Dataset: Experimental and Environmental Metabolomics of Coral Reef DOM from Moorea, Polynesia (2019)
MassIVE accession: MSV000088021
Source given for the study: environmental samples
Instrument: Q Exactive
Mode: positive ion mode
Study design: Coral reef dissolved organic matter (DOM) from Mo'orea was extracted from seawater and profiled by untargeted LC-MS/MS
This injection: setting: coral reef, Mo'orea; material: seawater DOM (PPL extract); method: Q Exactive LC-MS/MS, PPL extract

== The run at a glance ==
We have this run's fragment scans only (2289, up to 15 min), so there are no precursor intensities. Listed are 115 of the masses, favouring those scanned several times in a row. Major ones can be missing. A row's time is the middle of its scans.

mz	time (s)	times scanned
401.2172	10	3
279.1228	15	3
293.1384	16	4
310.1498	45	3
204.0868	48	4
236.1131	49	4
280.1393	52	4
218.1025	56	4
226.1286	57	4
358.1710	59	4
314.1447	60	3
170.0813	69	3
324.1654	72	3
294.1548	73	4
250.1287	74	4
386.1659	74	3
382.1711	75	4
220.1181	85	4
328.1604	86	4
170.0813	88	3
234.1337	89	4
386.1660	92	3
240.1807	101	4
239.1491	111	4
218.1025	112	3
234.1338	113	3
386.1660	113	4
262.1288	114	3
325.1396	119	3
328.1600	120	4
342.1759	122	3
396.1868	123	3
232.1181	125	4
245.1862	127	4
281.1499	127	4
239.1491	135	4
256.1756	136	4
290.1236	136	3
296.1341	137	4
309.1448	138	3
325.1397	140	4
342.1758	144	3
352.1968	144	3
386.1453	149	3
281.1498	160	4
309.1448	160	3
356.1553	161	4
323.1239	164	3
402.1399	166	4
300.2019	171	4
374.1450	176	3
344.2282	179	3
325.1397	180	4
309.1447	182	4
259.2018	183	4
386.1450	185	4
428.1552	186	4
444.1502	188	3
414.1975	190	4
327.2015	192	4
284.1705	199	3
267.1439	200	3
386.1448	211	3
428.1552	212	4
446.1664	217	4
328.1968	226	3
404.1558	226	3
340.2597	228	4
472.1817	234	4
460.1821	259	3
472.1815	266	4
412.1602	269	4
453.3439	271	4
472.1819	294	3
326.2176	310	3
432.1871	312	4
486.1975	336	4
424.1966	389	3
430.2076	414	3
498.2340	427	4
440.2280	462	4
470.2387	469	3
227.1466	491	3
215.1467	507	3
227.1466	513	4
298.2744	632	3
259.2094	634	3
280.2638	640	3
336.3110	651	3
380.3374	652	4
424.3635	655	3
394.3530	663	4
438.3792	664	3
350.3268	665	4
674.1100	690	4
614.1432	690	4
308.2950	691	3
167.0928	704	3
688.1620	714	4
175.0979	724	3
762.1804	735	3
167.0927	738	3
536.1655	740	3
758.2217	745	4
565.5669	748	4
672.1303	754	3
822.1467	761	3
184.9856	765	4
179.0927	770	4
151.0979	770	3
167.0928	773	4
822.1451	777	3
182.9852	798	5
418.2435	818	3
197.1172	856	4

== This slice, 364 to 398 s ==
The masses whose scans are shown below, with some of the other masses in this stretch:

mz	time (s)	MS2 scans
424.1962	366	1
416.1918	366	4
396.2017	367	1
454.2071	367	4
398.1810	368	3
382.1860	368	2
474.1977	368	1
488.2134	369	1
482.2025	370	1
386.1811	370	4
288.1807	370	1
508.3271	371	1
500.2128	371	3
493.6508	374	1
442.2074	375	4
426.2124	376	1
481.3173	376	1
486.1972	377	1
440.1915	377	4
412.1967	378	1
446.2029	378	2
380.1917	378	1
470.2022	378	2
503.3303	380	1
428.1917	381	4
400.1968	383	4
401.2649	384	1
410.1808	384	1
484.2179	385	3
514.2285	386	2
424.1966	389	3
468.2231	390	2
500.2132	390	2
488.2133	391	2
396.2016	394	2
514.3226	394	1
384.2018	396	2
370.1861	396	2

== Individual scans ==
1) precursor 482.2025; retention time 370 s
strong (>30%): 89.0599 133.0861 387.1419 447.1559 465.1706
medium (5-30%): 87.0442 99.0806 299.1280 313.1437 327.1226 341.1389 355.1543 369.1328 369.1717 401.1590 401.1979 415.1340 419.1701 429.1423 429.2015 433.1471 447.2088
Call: C23H32NO10+; most likely C23H28O10 as [M+NH4]+. No structure assigned.
Peaks: 87.0442 = C4H7O2+ | 89.0599 = C4H9O2+ | 99.0806 = C6H11O+ | 133.0861 = C6H13O3+ | 299.1280 = C18H19O4+ (C5H13NO6 lost) | 313.1437 = C19H21O4+ (C4H11NO6 lost) | 341.1389 = C20H21O5+ | 355.1543 = C21H23O5+ | 369.1328 = C21H21O6+ | 401.1590 = C22H25O7+ | 419.1701 = C22H27O8+ (CH5NO2 lost)

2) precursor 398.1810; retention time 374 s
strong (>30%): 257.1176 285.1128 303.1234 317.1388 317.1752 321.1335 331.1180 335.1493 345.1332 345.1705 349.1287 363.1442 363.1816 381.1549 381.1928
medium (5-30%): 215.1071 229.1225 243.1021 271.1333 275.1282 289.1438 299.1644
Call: C19H28NO8+; most likely C19H24O8 as [M+NH4]+. No structure assigned.
Peaks: 215.1071 = C14H15O2+ (C5H13NO6 lost) | 229.1225 = C15H17O2+ (C4H11NO6 lost) | 257.1176 = C16H17O3+ | 271.1333 = C17H19O3+ | 275.1282 = C16H19O4+ (C3H9NO4 lost) | 285.1128 = C17H17O4+ | 289.1438 = C17H21O4+ (C2H7NO4 lost) | 303.1234 = C17H19O5+ | 317.1388 = C18H21O5+ | 321.1335 = C17H21O6+ (C2H7NO2 lost) | 331.1180 = C18H19O6+ | 335.1493 = C18H23O6+ (CH5NO2 lost) | 345.1332 = C19H21O6+ (2 H2O + NH3 lost) | 349.1287 = C18H21O7+ | 363.1442 = C19H23O7+ (H2O + NH3 lost) | 381.1549 = C19H25O8+ (NH3 lost)

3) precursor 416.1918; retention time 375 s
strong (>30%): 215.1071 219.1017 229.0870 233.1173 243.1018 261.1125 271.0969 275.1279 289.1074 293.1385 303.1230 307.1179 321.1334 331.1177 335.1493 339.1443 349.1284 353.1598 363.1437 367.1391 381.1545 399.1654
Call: C19H30NO9+; most likely C19H26O9 as [M+NH4]+. No structure assigned.
Peaks: 215.1071 = C14H15O2+ | 219.1017 = C13H15O3+ (C6H15NO6 lost) | 233.1173 = C14H17O3+ (C5H13NO6 lost) | 271.0969 = C16H15O4+ | 275.1279 = C16H19O4+ | 289.1074 = C16H17O5+ | 293.1385 = C16H21O5+ (C3H9NO4 lost) | 303.1230 = C17H19O5+ | 307.1179 = C16H19O6+ | 321.1334 = C17H21O6+ | 331.1177 = C18H19O6+ | 335.1493 = C18H23O6+ | 339.1443 = C17H23O7+ (C2H7NO2 lost) | 349.1284 = C18H21O7+ | 353.1598 = C18H25O7+ (CH5NO2 lost) | 363.1437 = C19H23O7+ (2 H2O + NH3 lost) | 367.1391 = C18H23O8+ | 381.1545 = C19H25O8+ (H2O + NH3 lost) | 399.1654 = C19H27O9+ (NH3 lost)

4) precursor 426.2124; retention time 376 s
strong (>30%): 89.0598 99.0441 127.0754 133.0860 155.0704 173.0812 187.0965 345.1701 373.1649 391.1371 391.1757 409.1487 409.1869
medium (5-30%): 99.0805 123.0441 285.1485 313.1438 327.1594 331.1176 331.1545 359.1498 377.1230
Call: C21H32NO8+; most likely C21H28O8 as [M+NH4]+. No structure assigned.
Peaks: 89.0598 = C4H9O2+ | 99.0441 = C5H7O2+ | 99.0805 = C6H11O+ | 123.0441 = C7H7O2+ | 127.0754 = C7H11O2+ | 133.0860 = C6H13O3+ | 155.0704 = C8H11O3+ | 173.0812 = C8H13O4+ | 187.0965 = C9H15O4+ | 285.1485 = C18H21O3+ | 313.1438 = C19H21O4+ | 327.1594 = C20H23O4+ | 331.1176 = C18H19O6+ | 331.1545 = C19H23O5+ | 345.1701 = C20H25O5+ | 359.1498 = C20H23O6+ | 373.1649 = C21H25O6+ (2 H2O + NH3 lost) | 391.1757 = C21H27O7+ (H2O + NH3 lost) | 409.1869 = C21H29O8+ (NH3 lost)

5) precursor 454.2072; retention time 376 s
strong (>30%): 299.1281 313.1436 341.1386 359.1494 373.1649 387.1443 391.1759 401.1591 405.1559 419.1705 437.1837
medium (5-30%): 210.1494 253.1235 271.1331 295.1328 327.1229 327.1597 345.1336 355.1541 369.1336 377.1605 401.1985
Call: Ion formula C22H32NO9+; adduct and structure open.
Peaks: 210.1494 = C12H20NO2+ | 271.1331 = C17H19O3+ (C5H13NO6 lost) | 295.1328 = C19H19O3+ | 313.1436 = C19H21O4+ | 327.1229 = C19H19O5+ | 327.1597 = C20H23O4+ | 341.1386 = C20H21O5+ | 345.1336 = C19H21O6+ | 355.1541 = C21H23O5+ | 359.1494 = C20H23O6+ | 369.1336 = C21H21O6+ | 373.1649 = C21H25O6+ | 377.1605 = C20H25O7+ (C2H7NO2 lost) | 387.1443 = C21H23O7+ | 391.1759 = C21H27O7+ (CH5NO2 lost) | 401.1591 = C22H25O7+ (2 H2O + NH3 lost) | 405.1559 = C21H25O8+ | 419.1705 = C22H27O8+ (H2O + NH3 lost)

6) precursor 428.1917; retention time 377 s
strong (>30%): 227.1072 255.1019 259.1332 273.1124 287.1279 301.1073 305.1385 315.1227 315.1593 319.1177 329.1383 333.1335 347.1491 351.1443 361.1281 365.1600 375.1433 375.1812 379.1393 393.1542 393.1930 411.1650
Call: C20H30NO9+; most likely C20H26O9 as [M+NH4]+. No structure assigned.
Peaks: 227.1072 = C15H15O2+ | 259.1332 = C16H19O3+ (C4H11NO6 lost) | 287.1279 = C17H19O4+ | 301.1073 = C17H17O5+ | 305.1385 = C17H21O5+ (C3H9NO4 lost) | 315.1227 = C18H19O5+ | 315.1593 = C19H23O4+ | 319.1177 = C17H19O6+ | 329.1383 = C19H21O5+ | 333.1335 = C18H21O6+ | 347.1491 = C19H23O6+ | 351.1443 = C18H23O7+ (C2H7NO2 lost) | 361.1281 = C19H21O7+ | 365.1600 = C19H25O7+ (CH5NO2 lost) | 375.1433 = C20H23O7+ (2 H2O + NH3 lost) | 379.1393 = C19H23O8+ | 393.1542 = C20H25O8+ (H2O + NH3 lost) | 411.1650 = C20H27O9+ (NH3 lost)

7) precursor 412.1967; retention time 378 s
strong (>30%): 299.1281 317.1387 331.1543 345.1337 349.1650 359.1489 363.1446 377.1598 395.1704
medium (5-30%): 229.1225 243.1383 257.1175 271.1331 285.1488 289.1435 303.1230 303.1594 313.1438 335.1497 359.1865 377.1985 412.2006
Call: C20H30NO8+; most likely C20H26O8 as [M+NH4]+. No structure assigned.
Peaks: 229.1225 = C15H17O2+ (C5H13NO6 lost) | 243.1383 = C16H19O2+ (C4H11NO6 lost) | 271.1331 = C17H19O3+ | 285.1488 = C18H21O3+ | 289.1435 = C17H21O4+ (C3H9NO4 lost) | 299.1281 = C18H19O4+ | 303.1230 = C17H19O5+ | 303.1594 = C18H23O4+ (C2H7NO4 lost) | 313.1438 = C19H21O4+ | 317.1387 = C18H21O5+ | 331.1543 = C19H23O5+ | 335.1497 = C18H23O6+ (C2H7NO2 lost) | 345.1337 = C19H21O6+ | 349.1650 = C19H25O6+ (CH5NO2 lost) | 359.1489 = C20H23O6+ (2 H2O + NH3 lost) | 363.1446 = C19H23O7+ | 377.1598 = C20H25O7+ (H2O + NH3 lost) | 395.1704 = C20H27O8+ (NH3 lost) | 412.2006 = C20H30NO8+ precursor

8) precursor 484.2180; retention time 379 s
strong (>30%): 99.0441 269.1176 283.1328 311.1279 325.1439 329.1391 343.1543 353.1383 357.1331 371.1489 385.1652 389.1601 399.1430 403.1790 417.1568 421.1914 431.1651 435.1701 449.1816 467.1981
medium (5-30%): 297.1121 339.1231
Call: C23H34NO10+; most likely C23H30O10 as [M+NH4]+. No structure assigned.
Peaks: 99.0441 = C5H7O2+ | 325.1439 = C20H21O4+ | 339.1231 = C20H19O5+ | 343.1543 = C20H23O5+ | 353.1383 = C21H21O5+ | 357.1331 = C20H21O6+ | 371.1489 = C21H23O6+ | 385.1652 = C22H25O6+ | 389.1601 = C21H25O7+ | 399.1430 = C22H23O7+ | 449.1816 = C23H29O9+ (H2O + NH3 lost)

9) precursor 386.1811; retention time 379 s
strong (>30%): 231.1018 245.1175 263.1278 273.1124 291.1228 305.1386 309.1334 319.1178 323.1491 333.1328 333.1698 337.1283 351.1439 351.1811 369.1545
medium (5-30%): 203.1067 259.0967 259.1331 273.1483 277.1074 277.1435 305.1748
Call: C18H28NO8+; most likely C18H24O8 as [M+NH4]+. No structure assigned.
Peaks: 203.1067 = C13H15O2+ (C5H13NO6 lost) | 245.1175 = C15H17O3+ | 259.0967 = C15H15O4+ | 259.1331 = C16H19O3+ | 263.1278 = C15H19O4+ (C3H9NO4 lost) | 273.1124 = C16H17O4+ | 273.1483 = C17H21O3+ | 277.1074 = C15H17O5+ | 277.1435 = C16H21O4+ (C2H7NO4 lost) | 291.1228 = C16H19O5+ | 305.1386 = C17H21O5+ | 309.1334 = C16H21O6+ (C2H7NO2 lost) | 319.1178 = C17H19O6+ | 323.1491 = C17H23O6+ (CH5NO2 lost) | 333.1328 = C18H21O6+ (2 H2O + NH3 lost) | 337.1283 = C17H21O7+ | 351.1439 = C18H23O7+ (H2O + NH3 lost) | 369.1545 = C18H25O8+ (NH3 lost)

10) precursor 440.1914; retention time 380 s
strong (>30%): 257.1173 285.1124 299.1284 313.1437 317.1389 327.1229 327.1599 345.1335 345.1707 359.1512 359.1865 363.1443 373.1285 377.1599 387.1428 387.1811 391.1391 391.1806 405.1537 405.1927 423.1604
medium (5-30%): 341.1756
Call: C21H30NO9+; most likely C21H26O9 as [M+NH4]+. No structure assigned.
Peaks: 257.1173 = C16H17O3+ (C5H13NO6 lost) | 299.1284 = C18H19O4+ | 313.1437 = C19H21O4+ | 317.1389 = C18H21O5+ (C3H9NO4 lost) | 327.1229 = C19H19O5+ | 327.1599 = C20H23O4+ | 345.1335 = C19H21O6+ | 345.1707 = C20H25O5+ (CH5NO4 lost) | 363.1443 = C19H23O7+ (C2H7NO2 lost) | 373.1285 = C20H21O7+ | 377.1599 = C20H25O7+ (CH5NO2 lost) | 391.1391 = C20H23O8+ | 405.1537 = C21H25O8+ (H2O + NH3 lost)

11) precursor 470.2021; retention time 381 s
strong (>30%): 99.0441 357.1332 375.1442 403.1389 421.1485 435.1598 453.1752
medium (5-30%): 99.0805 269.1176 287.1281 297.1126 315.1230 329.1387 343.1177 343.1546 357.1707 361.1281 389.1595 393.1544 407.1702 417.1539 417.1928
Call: C22H32NO10+; most likely C22H28O10 as [M+NH4]+. No structure assigned.
Peaks: 99.0441 = C5H7O2+ | 99.0805 = C6H11O+ | 287.1281 = C17H19O4+ (C5H13NO6 lost) | 329.1387 = C19H21O5+ | 343.1177 = C19H19O6+ | 343.1546 = C20H23O5+ | 357.1332 = C20H21O6+ | 357.1707 = C21H25O5+ | 361.1281 = C19H21O7+ | 375.1442 = C20H23O7+ | 389.1595 = C21H25O7+ | 393.1544 = C20H25O8+ (C2H7NO2 lost) | 403.1389 = C21H23O8+ | 407.1702 = C21H27O8+ (CH5NO2 lost) | 417.1539 = C22H25O8+ (2 H2O + NH3 lost) | 421.1485 = C21H25O9+ | 453.1752 = C22H29O10+ (NH3 lost)

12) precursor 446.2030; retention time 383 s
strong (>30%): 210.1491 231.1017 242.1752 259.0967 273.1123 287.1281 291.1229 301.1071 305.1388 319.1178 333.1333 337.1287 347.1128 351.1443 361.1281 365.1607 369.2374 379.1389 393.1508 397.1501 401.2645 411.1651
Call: Ion formula C20H32NO10+; adduct and structure open.
Peaks: 210.1491 = C12H20NO2+ | 231.1017 = C14H15O3+ | 242.1752 = C13H24NO3+ | 287.1281 = C17H19O4+ | 301.1071 = C17H17O5+ | 305.1388 = C17H21O5+ | 319.1178 = C17H19O6+ | 333.1333 = C18H21O6+ | 337.1287 = C17H21O7+ | 347.1128 = C18H19O7+ | 351.1443 = C18H23O7+ | 361.1281 = C19H21O7+ | 365.1607 = C19H25O7+ | 379.1389 = C19H23O8+ | 397.1501 = C19H25O9+ | 411.1651 = C20H27O9+ (H2O + NH3 lost)

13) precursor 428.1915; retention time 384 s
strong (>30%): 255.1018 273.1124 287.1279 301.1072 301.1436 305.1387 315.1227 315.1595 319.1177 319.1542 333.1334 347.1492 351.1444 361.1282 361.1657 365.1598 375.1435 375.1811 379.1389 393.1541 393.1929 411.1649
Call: C20H30NO9+; most likely C20H26O9 as [M+NH4]+. No structure assigned.
Peaks: 287.1279 = C17H19O4+ | 301.1072 = C17H17O5+ | 301.1436 = C18H21O4+ | 305.1387 = C17H21O5+ (C3H9NO4 lost) | 315.1227 = C18H19O5+ | 315.1595 = C19H23O4+ | 319.1177 = C17H19O6+ | 319.1542 = C18H23O5+ (C2H7NO4 lost) | 333.1334 = C18H21O6+ | 347.1492 = C19H23O6+ | 351.1444 = C18H23O7+ (C2H7NO2 lost) | 361.1282 = C19H21O7+ | 365.1598 = C19H25O7+ (CH5NO2 lost) | 375.1435 = C20H23O7+ (2 H2O + NH3 lost) | 379.1389 = C19H23O8+ | 393.1541 = C20H25O8+ (H2O + NH3 lost) | 411.1649 = C20H27O9+ (NH3 lost)

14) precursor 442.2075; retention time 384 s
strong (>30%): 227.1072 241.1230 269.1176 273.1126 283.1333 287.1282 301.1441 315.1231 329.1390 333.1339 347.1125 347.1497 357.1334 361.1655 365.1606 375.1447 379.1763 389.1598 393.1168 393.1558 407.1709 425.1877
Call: Ion formula C21H32NO9+; adduct and structure open.
Peaks: 227.1072 = C15H15O2+ | 241.1230 = C16H17O2+ | 283.1333 = C18H19O3+ | 301.1441 = C18H21O4+ | 315.1231 = C18H19O5+ | 329.1390 = C19H21O5+ | 333.1339 = C18H21O6+ | 347.1125 = C18H19O7+ | 347.1497 = C19H23O6+ | 357.1334 = C20H21O6+ | 361.1655 = C20H25O6+ | 365.1606 = C19H25O7+ (C2H7NO2 lost) | 375.1447 = C20H23O7+ | 379.1763 = C20H27O7+ (CH5NO2 lost) | 389.1598 = C21H25O7+ (2 H2O + NH3 lost) | 393.1558 = C20H25O8+ | 407.1709 = C21H27O8+ (H2O + NH3 lost)

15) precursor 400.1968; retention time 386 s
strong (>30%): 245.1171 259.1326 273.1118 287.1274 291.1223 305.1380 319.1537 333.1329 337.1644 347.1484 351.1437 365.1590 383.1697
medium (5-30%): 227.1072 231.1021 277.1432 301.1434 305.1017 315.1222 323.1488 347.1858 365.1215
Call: Ion formula C19H30NO8+; adduct and structure open.
Peaks: 259.1326 = C16H19O3+ | 273.1118 = C16H17O4+ | 277.1432 = C16H21O4+ (C3H9NO4 lost) | 287.1274 = C17H19O4+ | 291.1223 = C16H19O5+ | 301.1434 = C18H21O4+ | 305.1017 = C16H17O6+ | 305.1380 = C17H21O5+ | 315.1222 = C18H19O5+ | 319.1537 = C18H23O5+ | 323.1488 = C17H23O6+ (C2H7NO2 lost) | 333.1329 = C18H21O6+ | 337.1644 = C18H25O6+ (CH5NO2 lost) | 347.1484 = C19H23O6+ (2 H2O + NH3 lost) | 351.1437 = C18H23O7+ | 365.1590 = C19H25O7+ (H2O + NH3 lost) | 383.1697 = C19H27O8+ (NH3 lost)

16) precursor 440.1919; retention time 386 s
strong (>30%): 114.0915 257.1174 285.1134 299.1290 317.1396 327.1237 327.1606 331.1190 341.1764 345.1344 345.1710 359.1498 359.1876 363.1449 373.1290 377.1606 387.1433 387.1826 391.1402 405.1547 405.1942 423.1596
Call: Ion formula C21H30NO9+; adduct and structure open.
Peaks: 257.1174 = C16H17O3+ (C5H13NO6 lost) | 299.1290 = C18H19O4+ | 317.1396 = C18H21O5+ (C3H9NO4 lost) | 327.1237 = C19H19O5+ | 331.1190 = C18H19O6+ | 345.1344 = C19H21O6+ | 345.1710 = C20H25O5+ (CH5NO4 lost) | 359.1498 = C20H23O6+ | 363.1449 = C19H23O7+ (C2H7NO2 lost) | 373.1290 = C20H21O7+ | 377.1606 = C20H25O7+ (CH5NO2 lost) | 387.1433 = C21H23O7+ (2 H2O + NH3 lost) | 391.1402 = C20H23O8+ | 405.1547 = C21H25O8+ (H2O + NH3 lost)

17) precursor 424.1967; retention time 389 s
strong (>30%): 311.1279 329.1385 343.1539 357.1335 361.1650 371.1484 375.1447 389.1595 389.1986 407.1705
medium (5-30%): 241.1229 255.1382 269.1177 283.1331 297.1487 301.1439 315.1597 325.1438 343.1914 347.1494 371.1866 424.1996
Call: C21H30NO8+; most likely C21H26O8 as [M+NH4]+. No structure assigned.
Peaks: 241.1229 = C16H17O2+ (C5H13NO6 lost) | 255.1382 = C17H19O2+ (C4H11NO6 lost) | 283.1331 = C18H19O3+ | 297.1487 = C19H21O3+ | 301.1439 = C18H21O4+ (C3H9NO4 lost) | 311.1279 = C19H19O4+ | 315.1597 = C19H23O4+ (C2H7NO4 lost) | 325.1438 = C20H21O4+ | 329.1385 = C19H21O5+ | 343.1539 = C20H23O5+ | 347.1494 = C19H23O6+ (C2H7NO2 lost) | 357.1335 = C20H21O6+ | 361.1650 = C20H25O6+ (CH5NO2 lost) | 371.1484 = C21H23O6+ (2 H2O + NH3 lost) | 375.1447 = C20H23O7+ | 389.1595 = C21H25O7+ (H2O + NH3 lost) | 407.1705 = C21H27O8+ (NH3 lost) | 424.1996 = C21H30NO8+ precursor

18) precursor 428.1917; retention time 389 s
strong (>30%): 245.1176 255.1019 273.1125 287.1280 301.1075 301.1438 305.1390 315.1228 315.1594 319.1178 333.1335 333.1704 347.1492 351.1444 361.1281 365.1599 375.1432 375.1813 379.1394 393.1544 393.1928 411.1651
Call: C20H30NO9+; most likely C20H26O9 as [M+NH4]+. No structure assigned.
Peaks: 245.1176 = C15H17O3+ (C5H13NO6 lost) | 287.1280 = C17H19O4+ | 301.1075 = C17H17O5+ | 301.1438 = C18H21O4+ | 305.1390 = C17H21O5+ (C3H9NO4 lost) | 315.1228 = C18H19O5+ | 315.1594 = C19H23O4+ | 319.1178 = C17H19O6+ | 333.1335 = C18H21O6+ | 333.1704 = C19H25O5+ (CH5NO4 lost) | 347.1492 = C19H23O6+ | 351.1444 = C18H23O7+ (C2H7NO2 lost) | 361.1281 = C19H21O7+ | 365.1599 = C19H25O7+ (CH5NO2 lost) | 375.1432 = C20H23O7+ (2 H2O + NH3 lost) | 379.1394 = C19H23O8+ | 393.1544 = C20H25O8+ (H2O + NH3 lost) | 411.1651 = C20H27O9+ (NH3 lost)

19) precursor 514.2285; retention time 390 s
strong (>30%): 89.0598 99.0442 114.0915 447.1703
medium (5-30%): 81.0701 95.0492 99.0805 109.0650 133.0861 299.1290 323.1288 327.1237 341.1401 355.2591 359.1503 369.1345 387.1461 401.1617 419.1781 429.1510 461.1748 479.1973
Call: Ion formula C24H36NO11+; adduct and structure open.
Peaks: 81.0701 = C6H9+ | 89.0598 = C4H9O2+ | 95.0492 = C6H7O+ | 99.0442 = C5H7O2+ | 99.0805 = C6H11O+ | 109.0650 = C7H9O+ | 133.0861 = C6H13O3+ | 369.1345 = C21H21O6+ | 419.1781 = C18H29NO10+•

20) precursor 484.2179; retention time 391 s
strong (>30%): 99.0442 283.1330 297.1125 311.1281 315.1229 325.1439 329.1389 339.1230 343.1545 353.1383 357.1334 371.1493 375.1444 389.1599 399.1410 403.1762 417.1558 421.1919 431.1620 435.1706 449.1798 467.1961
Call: C23H34NO10+; most likely C23H30O10 as [M+NH4]+. No structure assigned.
Peaks: 99.0442 = C5H7O2+ | 325.1439 = C20H21O4+ | 339.1230 = C20H19O5+ | 343.1545 = C20H23O5+ | 353.1383 = C21H21O5+ | 357.1334 = C20H21O6+ | 371.1493 = C21H23O6+ | 375.1444 = C20H23O7+ | 389.1599 = C21H25O7+ | 403.1762 = C22H27O7+ | 417.1558 = C22H25O8+ | 449.1798 = C23H29O9+ (H2O + NH3 lost)

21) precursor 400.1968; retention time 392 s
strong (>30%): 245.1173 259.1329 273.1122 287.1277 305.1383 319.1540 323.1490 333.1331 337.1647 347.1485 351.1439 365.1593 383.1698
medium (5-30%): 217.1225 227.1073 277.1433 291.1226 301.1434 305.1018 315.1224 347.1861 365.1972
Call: C19H30NO8+; most likely C19H26O8 as [M+NH4]+. No structure assigned.
Peaks: 217.1225 = C14H17O2+ (C5H13NO6 lost) | 259.1329 = C16H19O3+ | 273.1122 = C16H17O4+ | 277.1433 = C16H21O4+ (C3H9NO4 lost) | 287.1277 = C17H19O4+ | 291.1226 = C16H19O5+ | 301.1434 = C18H21O4+ | 305.1018 = C16H17O6+ | 305.1383 = C17H21O5+ | 315.1224 = C18H19O5+ | 319.1540 = C18H23O5+ | 323.1490 = C17H23O6+ (C2H7NO2 lost) | 333.1331 = C18H21O6+ | 337.1647 = C18H25O6+ (CH5NO2 lost) | 347.1485 = C19H23O6+ (2 H2O + NH3 lost) | 351.1439 = C18H23O7+ | 365.1593 = C19H25O7+ (H2O + NH3 lost) | 383.1698 = C19H27O8+ (NH3 lost)

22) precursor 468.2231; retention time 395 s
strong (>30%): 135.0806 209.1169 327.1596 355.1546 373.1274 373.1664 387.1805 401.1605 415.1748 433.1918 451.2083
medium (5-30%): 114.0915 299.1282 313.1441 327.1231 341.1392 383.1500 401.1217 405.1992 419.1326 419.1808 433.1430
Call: Ion formula C23H34NO9+; adduct and structure open.
Peaks: 135.0806 = C9H11O+ | 209.1169 = C12H17O3+ | 327.1596 = C20H23O4+ | 341.1392 = C20H21O5+ | 355.1546 = C21H23O5+ | 373.1274 = C20H21O7+ | 383.1500 = C22H23O6+ | 387.1805 = C22H27O6+ | 401.1605 = C22H25O7+ | 405.1992 = C18H31NO9+• | 415.1748 = C23H27O7+ (2 H2O + NH3 lost)

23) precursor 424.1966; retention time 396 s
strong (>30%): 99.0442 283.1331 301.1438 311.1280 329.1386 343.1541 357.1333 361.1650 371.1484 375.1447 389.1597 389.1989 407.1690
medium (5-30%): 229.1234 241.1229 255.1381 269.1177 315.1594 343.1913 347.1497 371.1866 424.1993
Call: C21H30NO8+; most likely C21H26O8 as [M+NH4]+. No structure assigned.
Peaks: 99.0442 = C5H7O2+ | 229.1234 = C15H17O2+ (C6H13NO6 lost) | 241.1229 = C16H17O2+ (C5H13NO6 lost) | 255.1381 = C17H19O2+ (C4H11NO6 lost) | 283.1331 = C18H19O3+ | 301.1438 = C18H21O4+ (C3H9NO4 lost) | 311.1280 = C19H19O4+ | 315.1594 = C19H23O4+ (C2H7NO4 lost) | 329.1386 = C19H21O5+ | 343.1541 = C20H23O5+ | 347.1497 = C19H23O6+ (C2H7NO2 lost) | 357.1333 = C20H21O6+ | 361.1650 = C20H25O6+ (CH5NO2 lost) | 371.1484 = C21H23O6+ (2 H2O + NH3 lost) | 375.1447 = C20H23O7+ | 389.1597 = C21H25O7+ (H2O + NH3 lost) | 424.1993 = C21H30NO8+ precursor

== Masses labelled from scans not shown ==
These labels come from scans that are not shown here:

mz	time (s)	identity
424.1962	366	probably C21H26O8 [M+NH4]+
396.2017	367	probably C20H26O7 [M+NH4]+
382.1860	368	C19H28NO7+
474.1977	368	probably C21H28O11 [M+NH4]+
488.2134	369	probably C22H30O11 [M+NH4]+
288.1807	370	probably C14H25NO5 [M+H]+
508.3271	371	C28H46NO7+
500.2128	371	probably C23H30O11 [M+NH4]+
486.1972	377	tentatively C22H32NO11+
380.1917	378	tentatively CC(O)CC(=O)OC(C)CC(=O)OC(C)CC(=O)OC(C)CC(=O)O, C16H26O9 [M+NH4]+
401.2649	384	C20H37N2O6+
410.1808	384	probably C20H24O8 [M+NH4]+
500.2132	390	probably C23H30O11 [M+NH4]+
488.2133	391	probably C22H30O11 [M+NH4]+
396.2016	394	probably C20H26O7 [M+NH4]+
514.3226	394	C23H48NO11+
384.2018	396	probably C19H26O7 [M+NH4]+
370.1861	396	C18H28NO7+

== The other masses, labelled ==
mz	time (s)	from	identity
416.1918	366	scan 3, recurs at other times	probably C19H26O9 [M+NH4]+ (perhaps background, or a peak's tail)
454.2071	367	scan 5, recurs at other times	C22H32NO9+ (perhaps background, or a peak's tail)
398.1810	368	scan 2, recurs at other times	probably C19H24O8 [M+NH4]+ (perhaps background, or a peak's tail)
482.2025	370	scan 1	probably C23H28O10 [M+NH4]+
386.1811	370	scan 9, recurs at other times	probably C18H24O8 [M+NH4]+ (perhaps background, or a peak's tail)
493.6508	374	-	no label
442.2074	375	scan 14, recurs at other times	C21H32NO9+ (perhaps background, or a peak's tail)
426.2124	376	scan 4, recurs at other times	probably C21H28O8 [M+NH4]+ (perhaps background, or a peak's tail)
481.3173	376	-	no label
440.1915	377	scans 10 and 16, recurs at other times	probably C21H26O9 [M+NH4]+ (perhaps background, or a peak's tail)
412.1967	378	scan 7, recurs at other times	probably C20H26O8 [M+NH4]+ (perhaps background, or a peak's tail)
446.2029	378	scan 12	C20H32NO10+
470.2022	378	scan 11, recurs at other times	probably C22H28O10 [M+NH4]+ (perhaps background, or a peak's tail)
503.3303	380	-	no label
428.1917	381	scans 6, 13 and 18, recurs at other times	probably C20H26O9 [M+NH4]+ (perhaps background, or a peak's tail)
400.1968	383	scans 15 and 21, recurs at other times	probably C19H26O8 [M+NH4]+ (perhaps background, or a peak's tail)
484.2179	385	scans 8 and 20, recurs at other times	probably C23H30O10 [M+NH4]+ (perhaps background, or a peak's tail)
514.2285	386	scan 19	C24H36NO11+
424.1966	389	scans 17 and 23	probably C21H26O8 [M+NH4]+
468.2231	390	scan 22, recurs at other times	C23H34NO9+ (perhaps background, or a peak's tail)